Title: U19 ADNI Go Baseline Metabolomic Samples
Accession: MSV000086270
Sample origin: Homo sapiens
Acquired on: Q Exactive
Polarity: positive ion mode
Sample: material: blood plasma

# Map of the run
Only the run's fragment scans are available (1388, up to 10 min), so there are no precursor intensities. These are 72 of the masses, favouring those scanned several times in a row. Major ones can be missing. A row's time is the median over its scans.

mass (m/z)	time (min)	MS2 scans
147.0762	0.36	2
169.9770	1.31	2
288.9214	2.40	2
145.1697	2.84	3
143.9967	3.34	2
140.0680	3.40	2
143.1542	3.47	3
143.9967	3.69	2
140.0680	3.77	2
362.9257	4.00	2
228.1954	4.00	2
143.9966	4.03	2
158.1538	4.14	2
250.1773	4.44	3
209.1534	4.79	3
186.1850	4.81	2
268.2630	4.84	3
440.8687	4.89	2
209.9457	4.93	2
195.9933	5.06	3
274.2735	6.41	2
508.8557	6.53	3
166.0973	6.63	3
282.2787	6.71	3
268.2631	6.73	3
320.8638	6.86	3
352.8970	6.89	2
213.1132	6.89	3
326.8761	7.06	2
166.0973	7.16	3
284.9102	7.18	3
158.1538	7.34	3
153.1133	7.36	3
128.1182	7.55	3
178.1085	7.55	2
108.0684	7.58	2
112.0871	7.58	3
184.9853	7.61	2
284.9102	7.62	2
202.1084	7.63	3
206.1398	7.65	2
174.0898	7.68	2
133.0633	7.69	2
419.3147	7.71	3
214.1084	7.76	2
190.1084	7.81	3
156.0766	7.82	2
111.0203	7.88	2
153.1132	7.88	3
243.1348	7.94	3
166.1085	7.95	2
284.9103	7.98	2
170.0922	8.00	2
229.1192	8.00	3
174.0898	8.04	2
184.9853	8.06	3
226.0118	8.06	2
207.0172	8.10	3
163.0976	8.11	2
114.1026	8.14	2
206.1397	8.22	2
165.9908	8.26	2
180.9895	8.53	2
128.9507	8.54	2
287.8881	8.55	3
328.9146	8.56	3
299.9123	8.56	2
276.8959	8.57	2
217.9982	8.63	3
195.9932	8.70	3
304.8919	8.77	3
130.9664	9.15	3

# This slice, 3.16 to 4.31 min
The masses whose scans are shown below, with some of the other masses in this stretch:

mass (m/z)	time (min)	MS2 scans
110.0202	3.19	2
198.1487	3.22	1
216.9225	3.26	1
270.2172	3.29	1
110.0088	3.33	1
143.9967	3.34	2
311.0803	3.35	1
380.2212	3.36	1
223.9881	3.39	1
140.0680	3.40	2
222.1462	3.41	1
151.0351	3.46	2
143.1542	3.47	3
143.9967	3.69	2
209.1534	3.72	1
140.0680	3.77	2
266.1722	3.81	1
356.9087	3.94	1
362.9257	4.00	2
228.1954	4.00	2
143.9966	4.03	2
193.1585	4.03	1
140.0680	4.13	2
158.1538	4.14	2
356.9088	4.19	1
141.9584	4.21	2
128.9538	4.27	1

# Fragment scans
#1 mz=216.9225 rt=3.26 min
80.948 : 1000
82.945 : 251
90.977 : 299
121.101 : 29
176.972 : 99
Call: Probably not a sample metabolite as such: salt cluster ion, C2O2ClF3Na3+. Confidence 0.97.

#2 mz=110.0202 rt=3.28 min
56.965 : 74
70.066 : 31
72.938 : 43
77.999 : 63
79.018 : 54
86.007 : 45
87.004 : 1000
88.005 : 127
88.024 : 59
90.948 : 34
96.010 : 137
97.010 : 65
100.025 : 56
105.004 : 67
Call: Reads as inorganic or metal-containing ion. This scan alone may not settle the call. Confidence 0.89.

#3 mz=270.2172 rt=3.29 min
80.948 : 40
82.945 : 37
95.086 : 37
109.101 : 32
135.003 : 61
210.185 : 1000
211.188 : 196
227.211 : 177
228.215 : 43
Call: Ion C14H28N3O2+, likely [M+H]+ of C14H27N3O2; structure open. Confidence 0.89.
Peak assignments:
- 210.185 C13H24NO+ (loss of CH4N2O)
- 227.211 C13H27N2O+ (loss of HNCO)

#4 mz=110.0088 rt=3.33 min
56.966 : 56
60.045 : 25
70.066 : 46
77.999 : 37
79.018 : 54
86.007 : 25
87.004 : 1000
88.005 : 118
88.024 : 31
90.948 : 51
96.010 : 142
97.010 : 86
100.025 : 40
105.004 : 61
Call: Probably not a sample metabolite as such: magnesium adduct ion, MgC3H4NO2+. Confidence 0.94.

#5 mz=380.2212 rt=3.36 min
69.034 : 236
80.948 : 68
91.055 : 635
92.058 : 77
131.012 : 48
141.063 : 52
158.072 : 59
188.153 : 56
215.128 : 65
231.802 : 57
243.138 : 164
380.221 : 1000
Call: Ion formula C24H30NO3+; adduct and structure open. Confidence 0.98. Class: Piperidines. This scan alone may not settle the call.
Peak assignments:
- 69.034 C4H5O+
- 91.055 C7H7+
- 243.138 C16H19O2+
- 380.221 precursor

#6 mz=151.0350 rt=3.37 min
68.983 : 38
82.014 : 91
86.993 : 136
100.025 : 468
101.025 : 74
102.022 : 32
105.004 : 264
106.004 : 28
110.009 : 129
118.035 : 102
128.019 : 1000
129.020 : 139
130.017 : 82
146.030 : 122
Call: Probably not a sample metabolite as such: magnesium adduct ion, MgC5H7N2O2+. Confidence 0.79.

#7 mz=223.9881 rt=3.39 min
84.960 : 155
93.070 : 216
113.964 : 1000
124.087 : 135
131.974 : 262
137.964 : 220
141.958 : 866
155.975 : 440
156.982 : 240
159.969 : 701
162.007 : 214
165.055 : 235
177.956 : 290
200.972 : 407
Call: Reads as inorganic or metal-containing ion. Confidence 0.80.

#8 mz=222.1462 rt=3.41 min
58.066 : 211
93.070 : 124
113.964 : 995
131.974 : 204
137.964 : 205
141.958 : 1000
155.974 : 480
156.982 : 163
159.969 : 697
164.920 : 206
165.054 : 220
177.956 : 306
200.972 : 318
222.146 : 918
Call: Ion formula C11H21NNaO2+; adduct and structure open. Another ion of the same compound would help confirm this. Some main peaks are unassigned, so the spectrum may be mixed.

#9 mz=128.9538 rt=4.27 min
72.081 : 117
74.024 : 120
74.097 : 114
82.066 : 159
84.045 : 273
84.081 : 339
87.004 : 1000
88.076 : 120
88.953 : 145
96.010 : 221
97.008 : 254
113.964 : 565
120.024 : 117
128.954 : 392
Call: Unassigned.

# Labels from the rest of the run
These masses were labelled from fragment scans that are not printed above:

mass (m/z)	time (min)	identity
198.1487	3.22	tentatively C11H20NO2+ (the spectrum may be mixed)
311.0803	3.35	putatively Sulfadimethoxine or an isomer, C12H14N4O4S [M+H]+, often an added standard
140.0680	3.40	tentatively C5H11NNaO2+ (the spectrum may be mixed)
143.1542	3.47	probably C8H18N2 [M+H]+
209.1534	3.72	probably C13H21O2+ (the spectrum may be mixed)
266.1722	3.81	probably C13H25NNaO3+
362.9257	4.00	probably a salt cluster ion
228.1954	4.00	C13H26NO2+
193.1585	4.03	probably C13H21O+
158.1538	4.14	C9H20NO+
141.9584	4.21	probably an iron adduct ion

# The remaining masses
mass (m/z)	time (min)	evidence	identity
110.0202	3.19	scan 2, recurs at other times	probably an inorganic or metal-containing ion (perhaps background, or a peak's tail)
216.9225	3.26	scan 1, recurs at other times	probably a salt cluster ion (perhaps background, or a peak's tail)
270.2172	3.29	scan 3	probably C14H27N3O2 [M+H]+
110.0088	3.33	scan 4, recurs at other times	probably a magnesium adduct ion (perhaps background, or a peak's tail)
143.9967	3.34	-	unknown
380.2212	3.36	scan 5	probably C24H30NO3+
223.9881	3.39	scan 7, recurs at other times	probably an inorganic or metal-containing ion (perhaps background, or a peak's tail)
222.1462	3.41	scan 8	probably C11H21NNaO2+ (the spectrum may be mixed)
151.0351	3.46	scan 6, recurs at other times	probably a magnesium adduct ion (perhaps background, or a peak's tail)
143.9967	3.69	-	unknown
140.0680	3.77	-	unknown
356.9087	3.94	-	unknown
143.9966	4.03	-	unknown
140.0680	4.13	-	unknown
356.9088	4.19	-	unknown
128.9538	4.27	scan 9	unknown